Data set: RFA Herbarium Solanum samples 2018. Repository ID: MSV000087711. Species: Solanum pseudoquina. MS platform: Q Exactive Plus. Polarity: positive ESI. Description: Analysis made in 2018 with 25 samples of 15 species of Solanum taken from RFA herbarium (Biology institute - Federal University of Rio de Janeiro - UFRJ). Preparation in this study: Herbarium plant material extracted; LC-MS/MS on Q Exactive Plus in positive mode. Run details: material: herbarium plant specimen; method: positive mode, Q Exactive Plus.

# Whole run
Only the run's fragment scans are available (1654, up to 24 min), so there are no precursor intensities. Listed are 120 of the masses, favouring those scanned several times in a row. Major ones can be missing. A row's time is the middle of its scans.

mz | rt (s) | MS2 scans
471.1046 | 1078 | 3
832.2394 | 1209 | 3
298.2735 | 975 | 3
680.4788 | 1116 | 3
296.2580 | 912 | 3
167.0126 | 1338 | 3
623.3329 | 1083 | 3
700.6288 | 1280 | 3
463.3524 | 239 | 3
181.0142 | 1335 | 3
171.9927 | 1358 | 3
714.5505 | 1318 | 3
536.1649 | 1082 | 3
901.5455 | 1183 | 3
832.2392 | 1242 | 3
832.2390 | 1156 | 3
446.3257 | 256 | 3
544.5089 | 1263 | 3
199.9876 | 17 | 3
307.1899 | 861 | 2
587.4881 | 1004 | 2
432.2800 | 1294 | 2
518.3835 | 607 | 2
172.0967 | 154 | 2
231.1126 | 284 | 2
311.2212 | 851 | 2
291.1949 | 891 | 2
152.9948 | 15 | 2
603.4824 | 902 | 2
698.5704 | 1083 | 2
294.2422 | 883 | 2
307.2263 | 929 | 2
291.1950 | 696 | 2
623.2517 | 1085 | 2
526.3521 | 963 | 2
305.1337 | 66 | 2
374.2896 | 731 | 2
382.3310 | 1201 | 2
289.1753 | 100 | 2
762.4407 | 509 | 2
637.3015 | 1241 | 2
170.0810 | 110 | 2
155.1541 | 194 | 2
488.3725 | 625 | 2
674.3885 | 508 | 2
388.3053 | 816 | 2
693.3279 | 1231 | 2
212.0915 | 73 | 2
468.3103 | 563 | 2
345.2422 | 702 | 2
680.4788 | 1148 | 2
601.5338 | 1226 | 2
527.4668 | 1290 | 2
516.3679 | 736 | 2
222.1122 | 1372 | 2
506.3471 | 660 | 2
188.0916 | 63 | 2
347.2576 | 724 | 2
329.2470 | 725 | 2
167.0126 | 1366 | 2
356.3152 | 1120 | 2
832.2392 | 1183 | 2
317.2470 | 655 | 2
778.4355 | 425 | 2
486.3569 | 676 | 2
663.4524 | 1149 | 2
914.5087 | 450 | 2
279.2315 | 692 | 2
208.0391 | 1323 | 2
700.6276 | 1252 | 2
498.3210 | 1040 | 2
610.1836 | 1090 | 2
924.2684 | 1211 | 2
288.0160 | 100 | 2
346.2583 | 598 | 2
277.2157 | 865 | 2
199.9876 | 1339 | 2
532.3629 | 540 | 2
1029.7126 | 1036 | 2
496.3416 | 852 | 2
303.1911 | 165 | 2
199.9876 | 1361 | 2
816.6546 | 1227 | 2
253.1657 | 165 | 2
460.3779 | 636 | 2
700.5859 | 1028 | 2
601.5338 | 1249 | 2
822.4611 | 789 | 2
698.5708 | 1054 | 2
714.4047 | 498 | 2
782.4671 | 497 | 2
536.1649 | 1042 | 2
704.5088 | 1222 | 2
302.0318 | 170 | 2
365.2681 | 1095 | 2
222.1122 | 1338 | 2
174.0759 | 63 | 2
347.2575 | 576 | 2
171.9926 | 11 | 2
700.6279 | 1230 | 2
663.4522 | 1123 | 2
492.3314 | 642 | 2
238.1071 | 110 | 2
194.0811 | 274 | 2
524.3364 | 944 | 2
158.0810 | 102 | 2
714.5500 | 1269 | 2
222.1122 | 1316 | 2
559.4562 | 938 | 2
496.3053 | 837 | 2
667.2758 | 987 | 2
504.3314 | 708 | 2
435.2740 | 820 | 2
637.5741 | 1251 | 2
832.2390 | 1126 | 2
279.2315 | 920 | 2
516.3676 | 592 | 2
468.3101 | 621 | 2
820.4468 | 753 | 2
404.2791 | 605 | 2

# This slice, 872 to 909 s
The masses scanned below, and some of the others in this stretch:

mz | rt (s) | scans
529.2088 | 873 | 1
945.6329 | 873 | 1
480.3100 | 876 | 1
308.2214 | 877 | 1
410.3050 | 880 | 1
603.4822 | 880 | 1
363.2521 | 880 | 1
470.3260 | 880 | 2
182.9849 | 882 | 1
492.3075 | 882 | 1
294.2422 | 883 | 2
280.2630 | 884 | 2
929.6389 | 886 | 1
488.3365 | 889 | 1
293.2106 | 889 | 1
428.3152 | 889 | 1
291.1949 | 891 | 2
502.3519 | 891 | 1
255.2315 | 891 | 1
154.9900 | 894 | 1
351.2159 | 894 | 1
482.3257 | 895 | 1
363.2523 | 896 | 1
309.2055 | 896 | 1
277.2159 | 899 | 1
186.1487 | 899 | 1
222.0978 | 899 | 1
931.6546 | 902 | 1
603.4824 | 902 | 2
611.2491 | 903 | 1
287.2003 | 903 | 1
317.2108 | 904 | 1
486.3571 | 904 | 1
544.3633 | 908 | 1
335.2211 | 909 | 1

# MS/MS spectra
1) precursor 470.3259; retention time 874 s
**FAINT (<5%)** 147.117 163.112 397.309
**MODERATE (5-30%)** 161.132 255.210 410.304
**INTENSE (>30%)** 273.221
Ion C29H44NO4+, likely [M+H]+ of C29H43NO4; structure open.
Structure candidates for C29H43NO4 [M+H]+, most likely first: 0.17 CC(=O)OC1CC2C3CCC4CC(O)CCC4(C)C3CCC2(C)C1C(C)c1ncc(C)cc1O (in silico); 0.05 CC(=O)OC1CC2C3CC=C4CC(O)CCC4(C)C3CCC2(C)C1C(C)C1=NCC(C)C(=O)C1; 0.78 something else
Annotated peaks: m/z 161.132 C12H17+; m/z 255.210 C19H27+; m/z 273.221 C19H29O+ (C10H15NO3 lost); m/z 410.304 C27H40NO2+ (C2H4O2 lost)

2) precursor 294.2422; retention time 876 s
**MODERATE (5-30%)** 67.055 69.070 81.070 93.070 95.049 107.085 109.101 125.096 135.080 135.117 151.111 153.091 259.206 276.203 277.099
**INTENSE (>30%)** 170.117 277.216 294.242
Ion formula C18H32NO2+; adduct and structure open.
Annotated peaks: m/z 67.055 C5H7+; m/z 69.070 C5H9+; m/z 81.070 C6H9+; m/z 93.070 C7H9+; m/z 95.049 C6H7O+ (C12H25NO lost); m/z 107.085 C8H11+ (C10H21NO2 lost); m/z 109.101 C8H13+ (C10H19NO2 lost); m/z 125.096 C8H13O+ (C10H19NO lost); m/z 135.080 C9H11O+ (C9H21NO lost); m/z 135.117 C10H15+ (C8H17NO2 lost); m/z 151.111 C10H15O+ (C8H17NO lost); m/z 153.091 C9H13O2+ (C9H19N lost); m/z 170.117 C9H16NO2+ (C9H16 lost); m/z 259.206 C18H27O+ (H2O + NH3 lost); m/z 277.216 C18H29O2+ (NH3 lost); m/z 294.242 C18H32NO2+ (precursor)

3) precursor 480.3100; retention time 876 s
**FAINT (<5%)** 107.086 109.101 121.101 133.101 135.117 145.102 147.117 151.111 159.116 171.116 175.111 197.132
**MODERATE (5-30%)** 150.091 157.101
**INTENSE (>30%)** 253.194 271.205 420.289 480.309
Ion formula C30H42NO4+; adduct and structure open.
Annotated peaks: m/z 109.101 C8H13+; m/z 121.101 C9H13+; m/z 150.091 C9H12NO+; m/z 157.101 C12H13+; m/z 159.116 C12H15+; m/z 253.194 C19H25+; m/z 271.205 C19H27O+; m/z 420.289 C28H38NO2+ (C2H4O2 lost); m/z 480.309 C30H42NO4+ (precursor)

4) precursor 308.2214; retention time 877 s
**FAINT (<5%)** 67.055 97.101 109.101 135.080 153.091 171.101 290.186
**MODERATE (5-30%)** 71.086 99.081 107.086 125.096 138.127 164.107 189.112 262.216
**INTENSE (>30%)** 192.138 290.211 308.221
Ion C18H30NO3+, likely [M+H]+ of C18H29NO3; structure open.
Structure candidates for C18H29NO3 [M+H]+, most likely first: 0.18 CCCCCc1ccc(C(=O)CCCCCCCC(=O)O)[nH]1 (in silico); 0.82 something else
Annotated peaks: m/z 71.086 C5H11+; m/z 97.101 C7H13+; m/z 99.081 C6H11O+; m/z 107.086 C8H11+; m/z 125.096 C8H13O+ (C10H17NO2 lost); m/z 138.127 C9H16N+ (C9H14O3 lost); m/z 153.091 C9H13O2+ (C9H17NO lost); m/z 164.107 C10H14NO+ (C8H16O2 lost); m/z 192.138 C12H18NO+ (C6H12O2 lost); m/z 262.216 C17H28NO+ (CH2O2 lost); m/z 290.211 C18H28NO2+ (H2O lost); m/z 308.221 C18H30NO3+ (precursor)

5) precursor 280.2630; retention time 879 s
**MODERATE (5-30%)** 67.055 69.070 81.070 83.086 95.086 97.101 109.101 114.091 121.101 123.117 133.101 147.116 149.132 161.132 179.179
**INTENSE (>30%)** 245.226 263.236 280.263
Ion C18H34NO+, likely [M+H]+ of C18H33NO; structure open.
Annotated peaks: m/z 67.055 C5H7+; m/z 69.070 C5H9+; m/z 81.070 C6H9+ (C12H25NO lost); m/z 83.086 C6H11+ (C12H23NO lost); m/z 95.086 C7H11+ (C11H23NO lost); m/z 97.101 C7H13+ (C11H21NO lost); m/z 109.101 C8H13+ (C10H21NO lost); m/z 114.091 C6H12NO+ (C12H22 lost); m/z 121.101 C9H13+ (C9H21NO lost); m/z 123.117 C9H15+ (C9H19NO lost); m/z 133.101 C10H13+; m/z 147.116 C11H15+; m/z 149.132 C11H17+ (C7H17NO lost); m/z 179.179 C13H23+ (C5H11NO lost); m/z 245.226 C18H29+ (H2O + NH3 lost); m/z 263.236 C18H31O+ (NH3 lost); m/z 280.263 C18H34NO+ (precursor)

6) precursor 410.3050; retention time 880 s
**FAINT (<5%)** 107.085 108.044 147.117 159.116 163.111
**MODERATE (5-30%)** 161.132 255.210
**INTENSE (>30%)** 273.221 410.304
Ion formula C27H40NO2+; adduct and structure open. Likely class: Steroids and steroid derivatives.
Annotated peaks: m/z 108.044 C6H6NO+; m/z 161.132 C12H17+; m/z 255.210 C19H27+ (C8H13NO2 lost); m/z 273.221 C19H29O+ (C8H11NO lost); m/z 410.304 C27H40NO2+ (precursor)

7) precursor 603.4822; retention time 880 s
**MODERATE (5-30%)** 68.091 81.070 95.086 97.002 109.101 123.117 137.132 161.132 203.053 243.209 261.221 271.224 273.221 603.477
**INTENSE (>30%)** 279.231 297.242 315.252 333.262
Tentative composition C34H67O8+.
Structure candidates for C34H66O8 [M+H]+, most likely first: 0.15 1-(alpha-glucosyl)-3-keto-(1,27R)-octacosanediol, CC(O)CCCCCCCCCCCCCCCCCCCCCCCC(=O)CCOC1OC(CO)C(O)C(O)C1O; 0.85 something else
Annotated peaks: m/z 81.070 C6H9+; m/z 95.086 C7H11+; m/z 109.101 C8H13+; m/z 123.117 C9H15+; m/z 137.132 C10H17+; m/z 161.132 C12H17+; m/z 261.221 C18H29O+; m/z 273.221 C19H29O+; m/z 279.231 C18H31O2+; m/z 297.242 C18H33O3+; m/z 315.252 C18H35O4+; m/z 333.262 C18H37O5+; m/z 603.477 C34H67O8+ (precursor)

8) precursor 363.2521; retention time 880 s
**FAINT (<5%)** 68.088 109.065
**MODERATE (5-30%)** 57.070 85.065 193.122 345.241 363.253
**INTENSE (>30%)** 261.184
Ion formula C22H35O4+; adduct and structure open.
Annotated peaks: m/z 57.070 C4H9+; m/z 85.065 C5H9O+; m/z 193.122 C12H17O2+ (C10H18O2 lost); m/z 261.184 C17H25O2+ (C5H10O2 lost); m/z 345.241 C22H33O3+ (H2O lost); m/z 363.253 C22H35O4+ (precursor)

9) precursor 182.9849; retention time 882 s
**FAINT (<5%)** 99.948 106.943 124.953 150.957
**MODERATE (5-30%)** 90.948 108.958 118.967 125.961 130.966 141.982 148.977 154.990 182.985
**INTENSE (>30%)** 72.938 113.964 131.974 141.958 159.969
Likely inorganic or metal-containing ion.

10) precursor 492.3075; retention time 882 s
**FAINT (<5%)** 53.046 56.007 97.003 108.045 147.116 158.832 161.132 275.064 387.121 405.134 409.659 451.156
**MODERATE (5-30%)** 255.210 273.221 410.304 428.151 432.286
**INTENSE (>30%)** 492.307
Ion C29H43NNaO4+, likely [M+Na]+ of C29H43NO4; structure open. Likely class: Steroids and steroid derivatives. This ion alone may not settle the call.
Annotated peaks: m/z 108.045 C6H6NO+; m/z 147.116 C11H15+; m/z 161.132 C12H17+; m/z 255.210 C19H27+; m/z 273.221 C19H29O+; m/z 410.304 C27H40NO2+ (C2H3NaO2 lost); m/z 432.286 C27H39NNaO2+ (C2H4O2 lost); m/z 492.307 C29H43NNaO4+ (precursor)

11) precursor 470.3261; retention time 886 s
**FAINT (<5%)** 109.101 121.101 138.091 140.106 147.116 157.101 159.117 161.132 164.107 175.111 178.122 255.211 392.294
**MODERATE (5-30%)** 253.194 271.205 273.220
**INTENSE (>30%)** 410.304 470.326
Ion formula C29H44NO4+; adduct and structure open. Likely class: Steroids and steroid derivatives.
Annotated peaks: m/z 157.101 C12H13+; m/z 253.194 C19H25+; m/z 255.211 C19H27+; m/z 271.205 C19H27O+ (C10H17NO3 lost); m/z 273.220 C19H29O+ (C10H15NO3 lost); m/z 392.294 C27H38NO+ (C2H6O3 lost); m/z 410.304 C27H40NO2+ (C2H4O2 lost); m/z 470.326 C29H44NO4+ (precursor)

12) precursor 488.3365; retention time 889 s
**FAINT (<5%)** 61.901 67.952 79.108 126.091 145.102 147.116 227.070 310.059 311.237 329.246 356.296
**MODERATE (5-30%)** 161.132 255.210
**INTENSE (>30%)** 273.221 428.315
Ion formula C29H46NO5+; adduct and structure open.
Annotated peaks: m/z 161.132 C12H17+; m/z 255.210 C19H27+; m/z 273.221 C19H29O+; m/z 428.315 C27H42NO3+ (C2H4O2 lost)

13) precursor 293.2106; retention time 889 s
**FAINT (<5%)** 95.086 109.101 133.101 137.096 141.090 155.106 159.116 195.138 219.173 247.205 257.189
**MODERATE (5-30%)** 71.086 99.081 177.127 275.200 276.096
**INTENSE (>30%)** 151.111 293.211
Ion formula C18H29O3+; adduct and structure open.
Annotated peaks: m/z 71.086 C5H11+; m/z 95.086 C7H11+ (C11H18O3 lost); m/z 99.081 C6H11O+ (C12H18O2 lost); m/z 109.101 C8H13+ (C10H16O3 lost); m/z 133.101 C10H13+ (C8H16O3 lost); m/z 137.096 C9H13O+ (C9H16O2 lost); m/z 141.090 C8H13O2+ (C10H16O lost); m/z 151.111 C10H15O+ (C8H14O2 lost); m/z 155.106 C9H15O2+ (C9H14O lost); m/z 159.116 C12H15+ (C6H14O3 lost); m/z 177.127 C12H17O+ (C6H12O2 lost); m/z 195.138 C12H19O2+ (C6H10O lost); m/z 219.173 C15H23O+ (C3H6O2 lost); m/z 247.205 C17H27O+ (CH2O2 lost); m/z 257.189 C18H25O+ (2 H2O lost); m/z 275.200 C18H27O2+ (H2O lost); m/z 293.211 C18H29O3+ (precursor)

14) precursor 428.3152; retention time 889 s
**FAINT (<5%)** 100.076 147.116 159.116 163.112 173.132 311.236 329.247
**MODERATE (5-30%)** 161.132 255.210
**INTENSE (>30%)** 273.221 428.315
Ion formula C27H42NO3+; adduct and structure open. Possibly formed in the source.
Annotated peaks: m/z 161.132 C12H17+; m/z 255.210 C19H27+ (C8H15NO3 lost); m/z 273.221 C19H29O+ (C8H13NO2 lost); m/z 329.247 C22H33O2+ (C5H9NO lost); m/z 428.315 C27H42NO3+ (precursor)

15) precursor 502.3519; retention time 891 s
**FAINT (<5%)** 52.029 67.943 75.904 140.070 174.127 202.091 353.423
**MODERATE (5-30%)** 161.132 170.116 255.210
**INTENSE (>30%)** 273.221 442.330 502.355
Ion formula C30H48NO5+; adduct and structure open. Likely class: Steroids and steroid derivatives.
Annotated peaks: m/z 140.070 C7H10NO2+; m/z 161.132 C12H17+; m/z 170.116 C9H16NO2+; m/z 255.210 C19H27+; m/z 273.221 C19H29O+; m/z 502.355 C30H48NO5+ (precursor)

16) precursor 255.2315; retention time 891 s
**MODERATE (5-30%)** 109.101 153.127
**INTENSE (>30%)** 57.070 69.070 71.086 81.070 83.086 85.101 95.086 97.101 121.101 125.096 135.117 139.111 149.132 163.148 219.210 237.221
Ion formula C16H31O2+; adduct and structure open.
Annotated peaks: m/z 57.070 C4H9+ (C12H22O2 lost); m/z 69.070 C5H9+ (C11H22O2 lost); m/z 71.086 C5H11+ (C11H20O2 lost); m/z 81.070 C6H9+ (C10H22O2 lost); m/z 83.086 C6H11+ (C10H20O2 lost); m/z 85.101 C6H13+ (C10H18O2 lost); m/z 95.086 C7H11+ (C9H20O2 lost); m/z 97.101 C7H13+ (C9H18O2 lost); m/z 109.101 C8H13+ (C8H18O2 lost); m/z 121.101 C9H13+; m/z 125.096 C8H13O+ (C8H18O lost); m/z 135.117 C10H15+; m/z 139.111 C9H15O+ (C7H16O lost); m/z 153.127 C10H17O+ (C6H14O lost); m/z 219.210 C16H27+ (2 H2O lost); m/z 237.221 C16H29O+ (H2O lost)

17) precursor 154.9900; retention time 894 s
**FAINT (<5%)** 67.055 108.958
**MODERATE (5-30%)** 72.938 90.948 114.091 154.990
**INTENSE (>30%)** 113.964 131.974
Likely inorganic or metal-containing ion.

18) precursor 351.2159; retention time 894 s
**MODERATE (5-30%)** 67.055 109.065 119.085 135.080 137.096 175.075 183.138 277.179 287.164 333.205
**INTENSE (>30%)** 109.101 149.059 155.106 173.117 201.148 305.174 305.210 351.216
Ion formula C20H31O5+; adduct and structure open.
Annotated peaks: m/z 67.055 C5H7+; m/z 109.065 C7H9O+; m/z 109.101 C8H13+; m/z 119.085 C9H11+; m/z 135.080 C9H11O+; m/z 137.096 C9H13O+; m/z 149.059 C9H9O2+; m/z 155.106 C9H15O2+ (C11H16O3 lost); m/z 173.117 C9H17O3+ (C11H14O2 lost); m/z 175.075 C11H11O2+ (C9H20O3 lost); m/z 183.138 C11H19O2+ (C9H12O3 lost); m/z 201.148 C11H21O3+ (C9H10O2 lost); m/z 277.179 C17H25O3+ (C3H6O2 lost); m/z 287.164 C18H23O3+; m/z 305.174 C18H25O4+ (C2H6O lost); m/z 305.210 C19H29O3+ (CH2O2 lost); m/z 333.205 C20H29O4+ (H2O lost); m/z 351.216 C20H31O5+ (precursor)

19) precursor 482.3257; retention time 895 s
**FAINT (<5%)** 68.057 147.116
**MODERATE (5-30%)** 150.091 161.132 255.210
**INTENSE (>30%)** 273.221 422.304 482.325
Ion C30H44NO4+, likely [M+H]+ of C30H43NO4; structure open. Likely class: Steroids and steroid derivatives.
Annotated peaks: m/z 150.091 C9H12NO+; m/z 161.132 C12H17+; m/z 255.210 C19H27+; m/z 273.221 C19H29O+; m/z 422.304 C28H40NO2+ (C2H4O2 lost); m/z 482.325 C30H44NO4+ (precursor)

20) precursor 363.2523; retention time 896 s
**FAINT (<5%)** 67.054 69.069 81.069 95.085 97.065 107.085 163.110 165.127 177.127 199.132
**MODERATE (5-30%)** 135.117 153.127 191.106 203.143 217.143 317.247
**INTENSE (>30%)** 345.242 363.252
Ion formula C22H35O4+; adduct and structure open. Likely class: Organooxygen compounds.
Annotated peaks: m/z 97.065 C6H9O+; m/z 135.117 C10H15+; m/z 153.127 C10H17O+; m/z 165.127 C11H17O+ (C11H18O3 lost); m/z 177.127 C12H17O+ (C10H18O3 lost); m/z 191.106 C12H15O2+ (C10H20O2 lost); m/z 203.143 C14H19O+ (C8H16O3 lost); m/z 217.143 C11H21O4+ (C11H14 lost); m/z 317.247 C21H33O2+ (CH2O2 lost); m/z 345.242 C22H33O3+ (H2O lost); m/z 363.252 C22H35O4+ (precursor)

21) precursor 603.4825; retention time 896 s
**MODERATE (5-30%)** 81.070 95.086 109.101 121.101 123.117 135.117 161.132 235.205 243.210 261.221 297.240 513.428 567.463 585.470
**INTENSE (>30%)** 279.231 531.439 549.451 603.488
Ion C34H67O8+, likely [M+H]+ of C34H66O8; structure open.
Annotated peaks: m/z 81.070 C6H9+; m/z 95.086 C7H11+; m/z 109.101 C8H13+; m/z 121.101 C9H13+; m/z 123.117 C9H15+; m/z 135.117 C10H15+; m/z 161.132 C12H17+; m/z 235.205 C16H27O+; m/z 243.210 C18H27+; m/z 261.221 C18H29O+; m/z 279.231 C18H31O2+; m/z 531.439 C34H59O4+; m/z 549.451 C34H61O5+ (3 H2O lost); m/z 567.463 C34H63O6+ (2 H2O lost); m/z 603.488 C34H67O8+ (precursor)

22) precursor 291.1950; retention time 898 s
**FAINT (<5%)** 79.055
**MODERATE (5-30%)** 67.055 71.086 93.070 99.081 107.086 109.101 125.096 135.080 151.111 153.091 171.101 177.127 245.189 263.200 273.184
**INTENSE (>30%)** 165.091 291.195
Ion formula C18H27O3+; adduct and structure open.
Annotated peaks: m/z 67.055 C5H7+; m/z 71.086 C5H11+; m/z 79.055 C6H7+; m/z 93.070 C7H9+ (C11H18O3 lost); m/z 99.081 C6H11O+ (C12H16O2 lost); m/z 107.086 C8H11+ (C10H16O3 lost); m/z 109.101 C8H13+ (C10H14O3 lost); m/z 125.096 C8H13O+ (C10H14O2 lost); m/z 135.080 C9H11O+ (C9H16O2 lost); m/z 151.111 C10H15O+ (C8H12O2 lost); m/z 153.091 C9H13O2+ (C9H14O lost); m/z 165.091 C10H13O2+ (C8H14O lost); m/z 171.101 C9H15O3+ (C9H12 lost); m/z 177.127 C12H17O+ (C6H10O2 lost); m/z 245.189 C17H25O+ (CH2O2 lost); m/z 263.200 C17H27O2+ (CO lost); m/z 273.184 C18H25O2+ (H2O lost); m/z 291.195 C18H27O3+ (precursor)

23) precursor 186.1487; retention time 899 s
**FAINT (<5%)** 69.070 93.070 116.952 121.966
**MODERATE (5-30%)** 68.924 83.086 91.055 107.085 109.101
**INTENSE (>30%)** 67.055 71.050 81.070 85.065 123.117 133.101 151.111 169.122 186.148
Ion formula C10H20NO2+; adduct and structure open.
Annotated peaks: m/z 67.055 C5H7+ (C5H13NO2 lost); m/z 69.070 C5H9+ (C5H11NO2 lost); m/z 71.050 C4H7O+ (C6H13NO lost); m/z 81.070 C6H9+ (C4H11NO2 lost); m/z 83.086 C6H11+ (C4H9NO2 lost); m/z 85.065 C5H9O+ (C5H11NO lost); m/z 91.055 C7H7+; m/z 93.070 C7H9+; m/z 107.085 C8H11+; m/z 109.101 C8H13+ (C2H7NO2 lost); m/z 123.117 C9H15+ (CH5NO2 lost); m/z 133.101 C10H13+ (2 H2O + NH3 lost); m/z 151.111 C10H15O+ (H2O + NH3 lost); m/z 169.122 C10H17O2+ (NH3 lost); m/z 186.148 C10H20NO2+ (precursor)

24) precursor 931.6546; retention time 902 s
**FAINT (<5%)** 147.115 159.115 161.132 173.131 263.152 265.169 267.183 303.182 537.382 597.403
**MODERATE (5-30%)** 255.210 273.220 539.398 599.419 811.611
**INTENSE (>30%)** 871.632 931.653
Neutral losses: C2H4O2 to 871.632. Fragments with one fitting formula: 161.132 C12H17+. No confident formula. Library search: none.

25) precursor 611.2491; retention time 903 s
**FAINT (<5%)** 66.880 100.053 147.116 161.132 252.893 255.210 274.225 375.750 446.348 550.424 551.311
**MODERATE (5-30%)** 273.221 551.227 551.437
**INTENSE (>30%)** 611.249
Neutral losses: C2H4O2 to 551.227. Fragments with one fitting formula: 161.132 C12H17+, 147.116 C11H15+. No confident formula. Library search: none.

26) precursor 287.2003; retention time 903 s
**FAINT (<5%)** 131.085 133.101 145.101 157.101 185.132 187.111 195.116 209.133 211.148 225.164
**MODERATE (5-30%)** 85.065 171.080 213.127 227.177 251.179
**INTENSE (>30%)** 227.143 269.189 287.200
Ion C19H27O2+, likely [M+H]+ of C19H26O2; structure open.
Structure candidates for C19H26O2 [M+H]+, most likely first: 0.15 19-Nor-4-hydroxyabieta-8,11,13-trien-7-one, CC(C)c1ccc2c(c1)C(=O)CC1C(C)(O)CCCC21C; 0.85 something else
Annotated peaks: m/z 85.065 C5H9O+; m/z 171.080 C12H11O+ (C7H16O lost); m/z 213.127 C15H17O+ (C4H10O lost); m/z 227.143 C16H19O+ (C3H8O lost); m/z 251.179 C19H23+ (2 H2O lost); m/z 269.189 C19H25O+ (H2O lost); m/z 287.200 C19H27O2+ (precursor)

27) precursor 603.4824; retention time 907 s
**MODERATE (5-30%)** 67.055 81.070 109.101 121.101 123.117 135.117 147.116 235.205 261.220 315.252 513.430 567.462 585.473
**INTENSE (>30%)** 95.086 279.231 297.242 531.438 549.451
Ion C34H67O8+, likely [M+H]+ of C34H66O8; structure open.
Annotated peaks: m/z 67.055 C5H7+; m/z 81.070 C6H9+; m/z 95.086 C7H11+; m/z 109.101 C8H13+; m/z 121.101 C9H13+; m/z 123.117 C9H15+; m/z 135.117 C10H15+; m/z 147.116 C11H15+; m/z 235.205 C16H27O+; m/z 261.220 C18H29O+; m/z 279.231 C18H31O2+; m/z 297.242 C18H33O3+; m/z 315.252 C18H35O4+; m/z 513.430 C34H57O3+; m/z 549.451 C34H61O5+ (3 H2O lost); m/z 567.462 C34H63O6+ (2 H2O lost); m/z 585.473 C34H65O7+ (H2O lost)

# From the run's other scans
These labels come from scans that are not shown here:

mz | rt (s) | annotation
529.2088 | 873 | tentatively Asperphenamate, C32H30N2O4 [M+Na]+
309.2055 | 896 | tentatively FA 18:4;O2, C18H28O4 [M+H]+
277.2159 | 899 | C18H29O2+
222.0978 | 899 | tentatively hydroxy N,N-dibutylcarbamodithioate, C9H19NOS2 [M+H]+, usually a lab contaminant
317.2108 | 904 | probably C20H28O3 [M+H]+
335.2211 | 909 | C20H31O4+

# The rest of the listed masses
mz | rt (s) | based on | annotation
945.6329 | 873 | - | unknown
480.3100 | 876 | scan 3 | C30H42NO4+
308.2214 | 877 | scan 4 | probably C18H29NO3 [M+H]+
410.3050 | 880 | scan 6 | C27H40NO2+
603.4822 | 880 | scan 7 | tentatively C34H67O8+
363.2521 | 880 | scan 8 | C22H35O4+
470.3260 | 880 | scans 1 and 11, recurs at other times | probably C29H43NO4 [M+H]+ (perhaps background, or a peak's tail)
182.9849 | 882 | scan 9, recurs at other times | probably an inorganic or metal-containing ion (perhaps background, or a peak's tail)
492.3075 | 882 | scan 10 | probably C29H43NO4 [M+Na]+
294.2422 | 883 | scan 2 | C18H32NO2+
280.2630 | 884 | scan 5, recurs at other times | probably C18H33NO [M+H]+ (perhaps background, or a peak's tail)
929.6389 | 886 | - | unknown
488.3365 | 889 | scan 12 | C29H46NO5+
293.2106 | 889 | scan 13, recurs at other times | C18H29O3+ (perhaps background, or a peak's tail)
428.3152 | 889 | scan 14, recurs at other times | C27H42NO3+ (perhaps background, or a peak's tail)
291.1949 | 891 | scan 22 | C18H27O3+
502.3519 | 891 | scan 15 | C30H48NO5+
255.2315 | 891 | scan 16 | C16H31O2+
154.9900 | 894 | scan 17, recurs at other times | probably an inorganic or metal-containing ion (perhaps background, or a peak's tail)
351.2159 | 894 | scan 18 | C20H31O5+
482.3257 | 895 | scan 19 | probably C30H43NO4 [M+H]+
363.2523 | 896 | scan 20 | C22H35O4+
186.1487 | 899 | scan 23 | C10H20NO2+
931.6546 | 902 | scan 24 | unknown
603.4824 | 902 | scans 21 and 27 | probably C34H66O8 [M+H]+
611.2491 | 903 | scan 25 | unknown
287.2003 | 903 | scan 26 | probably C19H26O2 [M+H]+
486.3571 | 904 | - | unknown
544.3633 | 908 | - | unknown